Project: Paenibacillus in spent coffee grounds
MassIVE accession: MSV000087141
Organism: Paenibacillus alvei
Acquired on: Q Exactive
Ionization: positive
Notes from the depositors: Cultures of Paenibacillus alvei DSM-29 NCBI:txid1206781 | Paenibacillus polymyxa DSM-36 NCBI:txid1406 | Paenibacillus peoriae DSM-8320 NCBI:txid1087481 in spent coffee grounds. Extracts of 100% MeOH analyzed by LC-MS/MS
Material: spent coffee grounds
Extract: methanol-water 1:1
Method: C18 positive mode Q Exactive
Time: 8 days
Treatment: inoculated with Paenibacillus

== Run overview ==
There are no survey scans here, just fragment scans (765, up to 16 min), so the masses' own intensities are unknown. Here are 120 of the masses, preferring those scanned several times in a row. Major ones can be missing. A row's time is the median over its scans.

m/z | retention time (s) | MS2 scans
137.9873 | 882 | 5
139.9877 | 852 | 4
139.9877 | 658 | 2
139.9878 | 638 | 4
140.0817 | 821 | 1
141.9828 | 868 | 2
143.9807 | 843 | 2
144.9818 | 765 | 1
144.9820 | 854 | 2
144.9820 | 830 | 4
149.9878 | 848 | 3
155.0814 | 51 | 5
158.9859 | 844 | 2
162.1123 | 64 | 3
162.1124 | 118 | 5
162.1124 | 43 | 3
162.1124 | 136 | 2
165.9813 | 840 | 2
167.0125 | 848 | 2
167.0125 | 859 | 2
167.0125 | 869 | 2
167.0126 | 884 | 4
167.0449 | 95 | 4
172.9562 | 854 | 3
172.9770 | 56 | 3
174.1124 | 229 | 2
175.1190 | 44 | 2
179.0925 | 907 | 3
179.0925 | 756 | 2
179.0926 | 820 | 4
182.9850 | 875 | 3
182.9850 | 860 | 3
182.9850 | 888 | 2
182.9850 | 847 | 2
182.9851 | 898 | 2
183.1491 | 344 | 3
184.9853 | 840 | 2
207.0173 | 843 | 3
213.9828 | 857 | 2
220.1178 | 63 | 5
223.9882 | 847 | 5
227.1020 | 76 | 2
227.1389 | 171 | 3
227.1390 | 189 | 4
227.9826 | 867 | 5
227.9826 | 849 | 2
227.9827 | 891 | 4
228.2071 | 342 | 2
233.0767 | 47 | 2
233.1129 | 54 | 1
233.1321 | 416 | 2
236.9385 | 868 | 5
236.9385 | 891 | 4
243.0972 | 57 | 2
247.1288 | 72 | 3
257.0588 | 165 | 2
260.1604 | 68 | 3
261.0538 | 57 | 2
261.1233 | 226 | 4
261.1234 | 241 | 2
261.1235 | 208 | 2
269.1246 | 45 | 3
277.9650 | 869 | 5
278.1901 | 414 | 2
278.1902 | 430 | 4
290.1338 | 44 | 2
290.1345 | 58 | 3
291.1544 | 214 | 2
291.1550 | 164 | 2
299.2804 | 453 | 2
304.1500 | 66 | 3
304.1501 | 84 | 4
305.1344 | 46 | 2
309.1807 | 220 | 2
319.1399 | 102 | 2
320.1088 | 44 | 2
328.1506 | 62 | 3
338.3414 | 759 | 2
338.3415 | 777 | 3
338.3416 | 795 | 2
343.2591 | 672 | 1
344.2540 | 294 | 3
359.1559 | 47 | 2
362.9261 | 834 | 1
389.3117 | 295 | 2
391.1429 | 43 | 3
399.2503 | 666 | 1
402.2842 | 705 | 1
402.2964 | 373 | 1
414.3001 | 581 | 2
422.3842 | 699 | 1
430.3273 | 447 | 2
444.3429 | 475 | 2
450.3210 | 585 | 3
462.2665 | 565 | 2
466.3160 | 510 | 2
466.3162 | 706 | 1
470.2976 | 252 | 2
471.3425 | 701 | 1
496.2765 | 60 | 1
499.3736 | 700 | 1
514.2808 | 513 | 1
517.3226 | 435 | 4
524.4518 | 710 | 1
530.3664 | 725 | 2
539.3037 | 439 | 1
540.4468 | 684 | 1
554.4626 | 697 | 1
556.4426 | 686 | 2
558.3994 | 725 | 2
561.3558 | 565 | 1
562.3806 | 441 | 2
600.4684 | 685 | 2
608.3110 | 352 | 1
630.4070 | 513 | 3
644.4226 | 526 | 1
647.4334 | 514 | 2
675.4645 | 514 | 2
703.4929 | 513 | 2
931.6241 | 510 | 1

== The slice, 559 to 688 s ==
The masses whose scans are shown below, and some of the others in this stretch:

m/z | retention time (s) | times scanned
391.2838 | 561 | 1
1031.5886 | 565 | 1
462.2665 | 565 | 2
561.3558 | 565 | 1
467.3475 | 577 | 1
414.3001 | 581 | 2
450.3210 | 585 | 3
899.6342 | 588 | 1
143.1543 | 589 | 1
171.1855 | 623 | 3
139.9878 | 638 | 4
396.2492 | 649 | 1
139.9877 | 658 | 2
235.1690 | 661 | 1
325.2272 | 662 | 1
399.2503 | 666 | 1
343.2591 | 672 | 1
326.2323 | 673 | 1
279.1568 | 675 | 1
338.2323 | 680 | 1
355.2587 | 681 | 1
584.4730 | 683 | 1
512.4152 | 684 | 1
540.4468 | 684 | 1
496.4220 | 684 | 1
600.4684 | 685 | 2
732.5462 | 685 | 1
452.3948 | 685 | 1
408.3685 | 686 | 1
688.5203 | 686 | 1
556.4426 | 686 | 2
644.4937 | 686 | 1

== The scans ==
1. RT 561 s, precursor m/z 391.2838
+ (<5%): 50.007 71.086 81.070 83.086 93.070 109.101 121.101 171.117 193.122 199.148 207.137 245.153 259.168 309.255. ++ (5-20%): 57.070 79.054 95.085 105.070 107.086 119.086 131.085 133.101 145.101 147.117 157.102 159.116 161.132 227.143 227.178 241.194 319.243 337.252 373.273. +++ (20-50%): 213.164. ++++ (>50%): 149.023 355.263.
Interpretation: Likely 12-Ketolithocholic acid, CC(CCC(=O)O)C1CCC2C3CCC4CC(O)CCC4(C)C3CC(=O)C12C or a close isomer (C24H38O4, [M+H]+). Class: Steroids and steroid derivatives.
Peak formulas, by exact mass:
  373.273 = C24H37O3+
  355.263 = C24H35O2+
  337.252 = C24H33O+
  245.153 = C16H21O2+
  241.194 = C18H25+
  213.164 = C16H21+
  207.137 = C13H19O2+
  199.148 = C15H19+
  171.117 = C13H15+
  161.132 = C12H17+
  159.116 = C12H15+
  157.102 = C12H13+
  149.023 = C8H5O3+
  147.117 = C11H15+
  145.101 = C11H13+
  133.101 = C10H13+
  131.085 = C10H11+
  121.101 = C9H13+
  119.086 = C9H11+
  109.101 = C8H13+
  107.086 = C8H11+
  105.070 = C8H9+
  95.085 = C7H11+
  93.070 = C7H9+
  81.070 = C6H9+
  79.054 = C6H7+
  71.086 = C5H11+
  57.070 = C4H9+
Possible structures for C24H38O4 [M+H]+ (probability):
  12-Ketolithocholic acid, CC(CCC(=O)O)C1CCC2C3CCC4CC(O)CCC4(C)C3CC(=O)C12C, p=0.23
  3beta-Hydroxy-11-oxo-5beta-cholan-24-oic Acid, CC(CCC(=O)O)C1CCC2C3CCC4CC(O)CCC4(C)C3C(=O)CC12C, p=0.12
  3alpha,7beta-Dihydroxy-5beta-chol-22-en-24-oic Acid, CC(C=CC(=O)O)C1CCC2C3C(O)CC4CC(O)CCC4(C)C3CCC12C, p=0.06
  7beta-Hydroxy-12-oxo-5beta-cholan-24-oic Acid, CC(CCC(=O)O)C1CCC2C3C(O)CC4CCCCC4(C)C3CC(=O)C12C, p=0.05
  none of these, p=0.54

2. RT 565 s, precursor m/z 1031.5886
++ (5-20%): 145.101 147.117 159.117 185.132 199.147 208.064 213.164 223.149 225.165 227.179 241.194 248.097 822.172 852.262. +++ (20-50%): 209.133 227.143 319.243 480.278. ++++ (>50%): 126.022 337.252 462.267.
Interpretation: Composition C52H91N2O14S2+; not identified further. Class: Steroids and steroid derivatives.
Peak formulas, by exact mass:
  480.278 = C26H42NO5S+
  462.267 = C26H40NO4S+
  319.243 = C24H31+
  227.179 = C17H23+
  227.143 = C16H19O+
  225.165 = C17H21+
  223.149 = C17H19+
  213.164 = C16H21+
  209.133 = C16H17+
  208.064 = C7H14NO4S+
  185.132 = C14H17+
  159.117 = C12H15+
  147.117 = C11H15+
  145.101 = C11H13+
  126.022 = C2H8NO3S+

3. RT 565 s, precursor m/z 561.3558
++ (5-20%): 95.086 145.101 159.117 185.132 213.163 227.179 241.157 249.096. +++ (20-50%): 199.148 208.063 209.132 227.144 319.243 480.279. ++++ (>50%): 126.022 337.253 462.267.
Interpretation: Likely formula C28H49NO7S ([M+NH4]+, ion C28H53N2O7S+). Class: Steroids and steroid derivatives.
Peak formulas, by exact mass:
  462.267 = C26H40NO4S+
  249.096 = C10H17O7+
  227.179 = C17H23+
  213.163 = C16H21+
  208.063 = C7H14NO4S+
  199.148 = C15H19+
  185.132 = C14H17+
  159.117 = C12H15+
  145.101 = C11H13+
  126.022 = C2H8NO3S+
  95.086 = C7H11+
Possible structures for C28H49NO7S [M+NH4]+ (probability):
  CCOC1CCC2(C)C(C1)CC(O)C1C2CC(O)C2(C)C(C(C)CCC(=O)NCCS(=O)(=O)O)CCC12 (in silico), p=0.07
  CCOC1CC2CC(O)CCC2(C)C2CC(O)C3(C)C(C(C)CCC(=O)NCCS(=O)(=O)O)CCC3C12 (in silico), p=0.06
  none of these, p=0.87

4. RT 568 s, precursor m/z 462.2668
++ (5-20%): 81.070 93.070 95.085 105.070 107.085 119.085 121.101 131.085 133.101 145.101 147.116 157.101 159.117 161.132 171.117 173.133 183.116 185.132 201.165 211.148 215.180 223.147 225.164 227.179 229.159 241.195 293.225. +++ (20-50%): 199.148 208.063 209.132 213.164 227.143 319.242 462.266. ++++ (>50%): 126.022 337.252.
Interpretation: Best ion formula, uncertain: C26H40NO4S+.
Peak formulas, by exact mass:
  462.266 = C26H40NO4S+ precursor
  337.252 = C24H33O+
  319.242 = C24H31+
  293.225 = C22H29+
  241.195 = C18H25+
  229.159 = C16H21O+
  227.179 = C17H23+
  227.143 = C16H19O+
  225.164 = C17H21+
  223.147 = C17H19+
  215.180 = C16H23+
  213.164 = C16H21+
  211.148 = C16H19+
  209.132 = C16H17+
  208.063 = C7H14NO4S+
  201.165 = C15H21+
  199.148 = C15H19+
  185.132 = C14H17+
  183.116 = C14H15+
  173.133 = C13H17+
  171.117 = C13H15+
  161.132 = C12H17+
  159.117 = C12H15+
  157.101 = C12H13+
  147.116 = C11H15+
  145.101 = C11H13+
  133.101 = C10H13+
  131.085 = C10H11+
  126.022 = C2H8NO3S+
  121.101 = C9H13+
  119.085 = C9H11+
  107.085 = C8H11+
  105.070 = C8H9+
  95.085 = C7H11+
  93.070 = C7H9+
  81.070 = C6H9+

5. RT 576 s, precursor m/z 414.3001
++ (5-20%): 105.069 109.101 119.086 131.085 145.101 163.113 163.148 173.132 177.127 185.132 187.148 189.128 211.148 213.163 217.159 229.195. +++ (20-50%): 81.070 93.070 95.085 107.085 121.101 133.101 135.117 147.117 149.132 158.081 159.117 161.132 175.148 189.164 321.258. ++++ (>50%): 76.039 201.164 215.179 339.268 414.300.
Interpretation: Composition C26H40NO3+; not identified further. Class: Steroids and steroid derivatives. May be an in-source fragment.
Peak formulas, by exact mass:
  414.300 = C26H40NO3+ precursor
  339.268 = C24H35O+
  321.258 = C24H33+
  229.195 = C17H25+
  217.159 = C15H21O+
  215.179 = C16H23+
  213.163 = C16H21+
  211.148 = C16H19+
  201.164 = C15H21+
  189.164 = C14H21+
  189.128 = C13H17O+
  187.148 = C14H19+
  185.132 = C14H17+
  177.127 = C12H17O+
  175.148 = C13H19+
  173.132 = C13H17+
  163.148 = C12H19+
  163.113 = C11H15O+
  161.132 = C12H17+
  159.117 = C12H15+
  158.081 = C7H12NO3+
  149.132 = C11H17+
  147.117 = C11H15+
  145.101 = C11H13+
  135.117 = C10H15+
  133.101 = C10H13+
  131.085 = C10H11+
  121.101 = C9H13+
  119.086 = C9H11+
  109.101 = C8H13+
  107.085 = C8H11+
  105.069 = C8H9+
  95.085 = C7H11+
  93.070 = C7H9+
  81.070 = C6H9+
  76.039 = C2H6NO2+

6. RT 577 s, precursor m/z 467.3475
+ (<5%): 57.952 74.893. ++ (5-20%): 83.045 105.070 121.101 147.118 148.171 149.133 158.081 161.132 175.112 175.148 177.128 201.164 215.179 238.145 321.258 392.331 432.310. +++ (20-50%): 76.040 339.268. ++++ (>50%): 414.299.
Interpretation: Likely Glycoursodeoxycholic acid, CC(CCC(=O)NCC(=O)O)C1CCC2C3C(O)CC4CC(O)CCC4(C)C3CCC12C or a close isomer (C26H43NO5, [M+NH4]+).
Peak formulas, by exact mass:
  432.310 = C26H42NO4+
  414.299 = C26H40NO3+
  339.268 = C24H35O+
  321.258 = C24H33+
  238.145 = C13H20NO3+
  215.179 = C16H23+
  201.164 = C15H21+
  177.128 = C12H17O+
  175.148 = C13H19+
  175.112 = C12H15O+
  161.132 = C12H17+
  158.081 = C7H12NO3+
  149.133 = C11H17+
  147.118 = C11H15+
  121.101 = C9H13+
  105.070 = C8H9+
  76.040 = C2H6NO2+

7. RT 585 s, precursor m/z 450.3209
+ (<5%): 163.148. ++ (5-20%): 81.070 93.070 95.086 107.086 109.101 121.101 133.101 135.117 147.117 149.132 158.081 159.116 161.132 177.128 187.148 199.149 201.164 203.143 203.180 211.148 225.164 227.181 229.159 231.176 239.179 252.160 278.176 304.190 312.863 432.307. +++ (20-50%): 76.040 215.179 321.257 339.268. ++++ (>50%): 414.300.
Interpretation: [M+H]+ of Glycoursodeoxycholic acid (C26H43NO5); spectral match. CC(CCC(=O)NCC(=O)O)C1CCC2C3C(O)CC4CC(O)CCC4(C)C3CCC12C The isomer glycodeoxycholic acid (CC(CCC(=O)NCC(=O)O)C1CCC2C3CCC4CC(O)CCC4(C)C3CC(O)C12C) fits about as well.
Peak formulas, by exact mass:
  414.300 = C26H40NO3+
  339.268 = C24H35O+
  321.257 = C24H33+
  304.190 = C18H26NO3+
  239.179 = C18H23+
  229.159 = C16H21O+
  225.164 = C17H21+
  215.179 = C16H23+
  211.148 = C16H19+
  203.180 = C15H23+
  203.143 = C14H19O+
  201.164 = C15H21+
  199.149 = C15H19+
  187.148 = C14H19+
  177.128 = C12H17O+
  163.148 = C12H19+
  161.132 = C12H17+
  159.116 = C12H15+
  158.081 = C7H12NO3+
  149.132 = C11H17+
  147.117 = C11H15+
  135.117 = C10H15+
  133.101 = C10H13+
  121.101 = C9H13+
  109.101 = C8H13+
  107.086 = C8H11+
  95.086 = C7H11+
  93.070 = C7H9+
  81.070 = C6H9+
  76.040 = C2H6NO2+

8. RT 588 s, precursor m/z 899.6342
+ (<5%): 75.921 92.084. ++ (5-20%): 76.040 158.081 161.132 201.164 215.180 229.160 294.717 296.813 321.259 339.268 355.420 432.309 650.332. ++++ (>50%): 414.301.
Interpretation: Elutes with scan 7, and the two masses fit one molecule, C26H43NO5, as [M+H]+ there and [2M+H]+ here. The ion is then C52H87N2O10+.
Peak formulas, by exact mass:
  432.309 = C26H42NO4+
  414.301 = C26H40NO3+
  339.268 = C24H35O+
  215.180 = C16H23+
  201.164 = C15H21+
  161.132 = C12H17+
  158.081 = C7H12NO3+
  76.040 = C2H6NO2+

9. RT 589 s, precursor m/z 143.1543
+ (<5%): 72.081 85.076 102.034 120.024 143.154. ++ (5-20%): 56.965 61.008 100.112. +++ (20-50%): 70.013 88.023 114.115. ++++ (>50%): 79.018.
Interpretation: Best ion formula, uncertain: C8H19N2+. The call may need more than this one scan. Much of the strong signal is not assigned to this ion.

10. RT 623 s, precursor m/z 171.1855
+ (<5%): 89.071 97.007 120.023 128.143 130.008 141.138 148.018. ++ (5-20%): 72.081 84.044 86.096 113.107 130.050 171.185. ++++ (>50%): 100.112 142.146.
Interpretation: Likely formula C10H22N2 ([M+H]+, ion C10H23N2+).
Peak formulas, by exact mass:
  171.185 = C10H23N2+ precursor
  113.107 = C6H13N2+
  100.112 = C6H14N+
  86.096 = C5H12N+
  72.081 = C4H10N+
Possible structures for C10H22N2 [M+H]+ (probability):
  N,N,N',N'-tetraethylethene-1,2-diamine, CCN(C=CN(CC)CC)CC, p=0.17
  none of these, p=0.83

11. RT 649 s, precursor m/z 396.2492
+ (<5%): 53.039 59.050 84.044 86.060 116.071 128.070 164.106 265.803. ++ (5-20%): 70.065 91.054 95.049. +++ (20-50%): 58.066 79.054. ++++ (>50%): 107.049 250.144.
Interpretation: Candidate ion formulas, none certain: C20H34N3O5+ 0.87. The first would be C20H33N3O5 as [M+H]+. Under C20H34N3O5+: fragments: 250.144 C14H20NO3+, 116.071 C5H10NO2+, 107.049 C7H7O+, 95.049 C6H7O+, 91.054 C7H7+, 86.060 C4H8NO+, 79.054 C6H7+, 70.065 C4H8N+, 58.066 C3H8N+. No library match.

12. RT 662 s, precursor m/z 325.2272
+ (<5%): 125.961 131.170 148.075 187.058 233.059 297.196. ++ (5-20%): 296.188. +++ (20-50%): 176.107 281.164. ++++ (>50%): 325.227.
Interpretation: Composition C21H29N2O+; not identified further. Class: Benzene and substituted derivatives.
Peak formulas, by exact mass:
  325.227 = C21H29N2O+ precursor
  296.188 = C19H24N2O+•
  281.164 = C18H21N2O+
  176.107 = C11H14NO+
  148.075 = C9H10NO+

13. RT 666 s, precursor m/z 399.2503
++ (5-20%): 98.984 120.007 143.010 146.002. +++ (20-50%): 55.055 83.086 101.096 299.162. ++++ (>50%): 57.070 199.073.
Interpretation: Best structure, with high confidence: Tri(butoxyethyl)phosphate, CCCCOCCOP(=O)(OCCOCCCC)OCCOCCCC (C18H39O7P, [M+H]+).
Peak formulas, by exact mass:
  299.162 = C12H28O6P+ (*OP(=O)(OCCOCCCC)OCCOCCCC)
  199.073 = C6H16O5P+
  143.010 = C2H8O5P+
  101.096 = C6H13O+ (*CCOCCCC)
  98.984 = H4O4P+
  83.086 = C6H11+
  57.070 = C4H9+ (*CCCC)
  55.055 = C4H7+
Possible structures for C18H39O7P [M+H]+ (probability):
  Tri(butoxyethyl)phosphate, CCCCOCCOP(=O)(OCCOCCCC)OCCOCCCC, p=0.97
  none of these, p=0.03

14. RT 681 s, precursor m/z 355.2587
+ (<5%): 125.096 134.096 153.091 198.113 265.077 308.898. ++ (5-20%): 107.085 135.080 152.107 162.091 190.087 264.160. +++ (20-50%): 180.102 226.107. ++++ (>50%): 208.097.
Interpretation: Likely formula C19H31NO4 ([M+NH4]+, ion C19H35N2O4+). Much of the strong signal is not assigned to this ion.

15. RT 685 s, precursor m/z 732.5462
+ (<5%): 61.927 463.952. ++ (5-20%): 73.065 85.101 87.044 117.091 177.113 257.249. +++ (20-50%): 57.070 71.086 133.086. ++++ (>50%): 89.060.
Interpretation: [M+NH4]+ of C36H74O13; a weak lead is CCCCCCCCCCCCOCCOCCOCCOCCOCCOCCOCCOCCOCCOCCOCCOCCO or something close to it. Class: Organooxygen compounds.
Peak formulas, by exact mass:
  177.113 = C8H17O4+
  133.086 = C6H13O3+
  117.091 = C6H13O2+
  89.060 = C4H9O2+
  87.044 = C4H7O2+
  85.101 = C6H13+
  73.065 = C4H9O+
  71.086 = C5H11+
  57.070 = C4H9+

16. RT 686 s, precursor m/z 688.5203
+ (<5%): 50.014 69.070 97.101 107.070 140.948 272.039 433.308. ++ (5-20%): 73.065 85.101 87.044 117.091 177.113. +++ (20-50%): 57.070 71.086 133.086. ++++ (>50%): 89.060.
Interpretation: [M+NH4]+ of C34H70O12; a weak lead is CCCCCCCCCCCCOCCOCCOCCOCCOCCOCCOCCOCCOCCOCCOCCO or something close to it. Class: Organooxygen compounds.
Peak formulas, by exact mass:
  177.113 = C8H17O4+
  133.086 = C6H13O3+
  117.091 = C6H13O2+
  97.101 = C7H13+
  89.060 = C4H9O2+
  87.044 = C4H7O2+
  85.101 = C6H13+
  73.065 = C4H9O+
  71.086 = C5H11+
  57.070 = C4H9+

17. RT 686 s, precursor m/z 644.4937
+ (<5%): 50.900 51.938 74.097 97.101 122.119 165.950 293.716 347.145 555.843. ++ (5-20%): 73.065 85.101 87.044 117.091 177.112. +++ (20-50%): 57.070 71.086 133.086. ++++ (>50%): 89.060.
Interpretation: [M+NH4]+ of C32H66O11; a weak lead is CCCCCCCCCCCCOCCOCCOCCOCCOCCOCCOCCOCCOCCOCCO or something close to it. Class: Organooxygen compounds.
Peak formulas, by exact mass:
  177.112 = C8H17O4+
  133.086 = C6H13O3+
  117.091 = C6H13O2+
  89.060 = C4H9O2+
  87.044 = C4H7O2+
  85.101 = C6H13+
  73.065 = C4H9O+
  71.086 = C5H11+
  57.070 = C4H9+

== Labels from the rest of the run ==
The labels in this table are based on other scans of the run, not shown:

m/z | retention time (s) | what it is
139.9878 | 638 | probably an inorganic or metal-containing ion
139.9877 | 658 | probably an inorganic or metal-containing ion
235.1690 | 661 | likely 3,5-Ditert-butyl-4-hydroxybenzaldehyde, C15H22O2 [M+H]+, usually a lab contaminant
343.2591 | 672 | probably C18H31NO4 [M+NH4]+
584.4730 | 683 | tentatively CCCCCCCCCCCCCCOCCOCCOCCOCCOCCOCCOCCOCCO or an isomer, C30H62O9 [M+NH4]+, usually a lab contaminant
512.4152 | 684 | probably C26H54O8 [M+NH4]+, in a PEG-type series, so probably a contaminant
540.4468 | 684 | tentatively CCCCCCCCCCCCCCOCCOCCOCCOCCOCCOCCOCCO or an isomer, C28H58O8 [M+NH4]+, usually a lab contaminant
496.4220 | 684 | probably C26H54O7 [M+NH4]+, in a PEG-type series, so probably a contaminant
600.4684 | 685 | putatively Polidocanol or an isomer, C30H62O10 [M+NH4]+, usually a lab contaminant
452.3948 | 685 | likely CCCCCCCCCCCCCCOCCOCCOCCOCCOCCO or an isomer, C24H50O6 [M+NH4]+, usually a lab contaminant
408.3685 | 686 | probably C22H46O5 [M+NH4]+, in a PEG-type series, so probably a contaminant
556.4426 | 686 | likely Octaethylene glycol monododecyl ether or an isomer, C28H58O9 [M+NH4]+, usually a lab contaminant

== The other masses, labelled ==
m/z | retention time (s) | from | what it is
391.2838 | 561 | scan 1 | likely 12-Ketolithocholic acid or an isomer, C24H38O4 [M+H]+
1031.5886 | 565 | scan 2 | C52H91N2O14S2+
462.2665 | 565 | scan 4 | tentatively C26H40NO4S+
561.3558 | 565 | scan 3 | probably C28H49NO7S [M+NH4]+
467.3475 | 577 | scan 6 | likely Glycoursodeoxycholic acid or an isomer, C26H43NO5 [M+NH4]+
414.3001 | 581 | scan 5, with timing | probably [M+H-2H2O]+ of the molecule that gives 450.3210 (putatively Glycoursodeoxycholic acid or an isomer)
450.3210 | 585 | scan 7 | putatively Glycoursodeoxycholic acid or an isomer, C26H43NO5 [M+H]+
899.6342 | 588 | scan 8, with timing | probably [2M+H]+ of the molecule that gives 450.3210 (putatively Glycoursodeoxycholic acid or an isomer)
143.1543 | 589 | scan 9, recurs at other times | tentatively C8H19N2+ (the spectrum may be mixed) (perhaps background, or a peak's tail)
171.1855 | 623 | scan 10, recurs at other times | probably C10H22N2 [M+H]+ (perhaps background, or a peak's tail)
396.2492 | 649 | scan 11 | unlabelled
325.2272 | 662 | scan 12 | C21H29N2O+
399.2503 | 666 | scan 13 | Tri(butoxyethyl)phosphate, C18H39O7P [M+H]+, usually a lab contaminant
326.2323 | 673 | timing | probably [M+H]+ of the molecule that gives 343.2591 (C18H31NO4)
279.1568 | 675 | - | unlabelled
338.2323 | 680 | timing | probably [M+H]+ of the molecule that gives 355.2587 (C19H31NO4)
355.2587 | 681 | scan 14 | probably C19H31NO4 [M+NH4]+ (the spectrum may be mixed)
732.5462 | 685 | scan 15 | tentatively CCCCCCCCCCCCOCCOCCOCCOCCOCCOCCOCCOCCOCCOCCOCCOCCO or an isomer, C36H74O13 [M+NH4]+, usually a lab contaminant
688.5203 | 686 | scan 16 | tentatively CCCCCCCCCCCCOCCOCCOCCOCCOCCOCCOCCOCCOCCOCCOCCO or an isomer, C34H70O12 [M+NH4]+, usually a lab contaminant
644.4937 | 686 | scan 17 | tentatively CCCCCCCCCCCCOCCOCCOCCOCCOCCOCCOCCOCCOCCOCCO or an isomer, C32H66O11 [M+NH4]+, usually a lab contaminant

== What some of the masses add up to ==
- At 585 s, 3 masses probably come from one molecule, putatively Glycoursodeoxycholic acid or an isomer (C26H43NO5): 450.3210 [M+H]+, 414.3001 [M+H-2H2O]+ and 899.6342 [2M+H]+.
- At 672 s, 2 masses probably come from one molecule, C18H31NO4: 343.2591 [M+NH4]+ and 326.2323 [M+H]+.
- At 681 s, 2 masses probably come from one molecule, C19H31NO4: 355.2587 [M+NH4]+ and 338.2323 [M+H]+.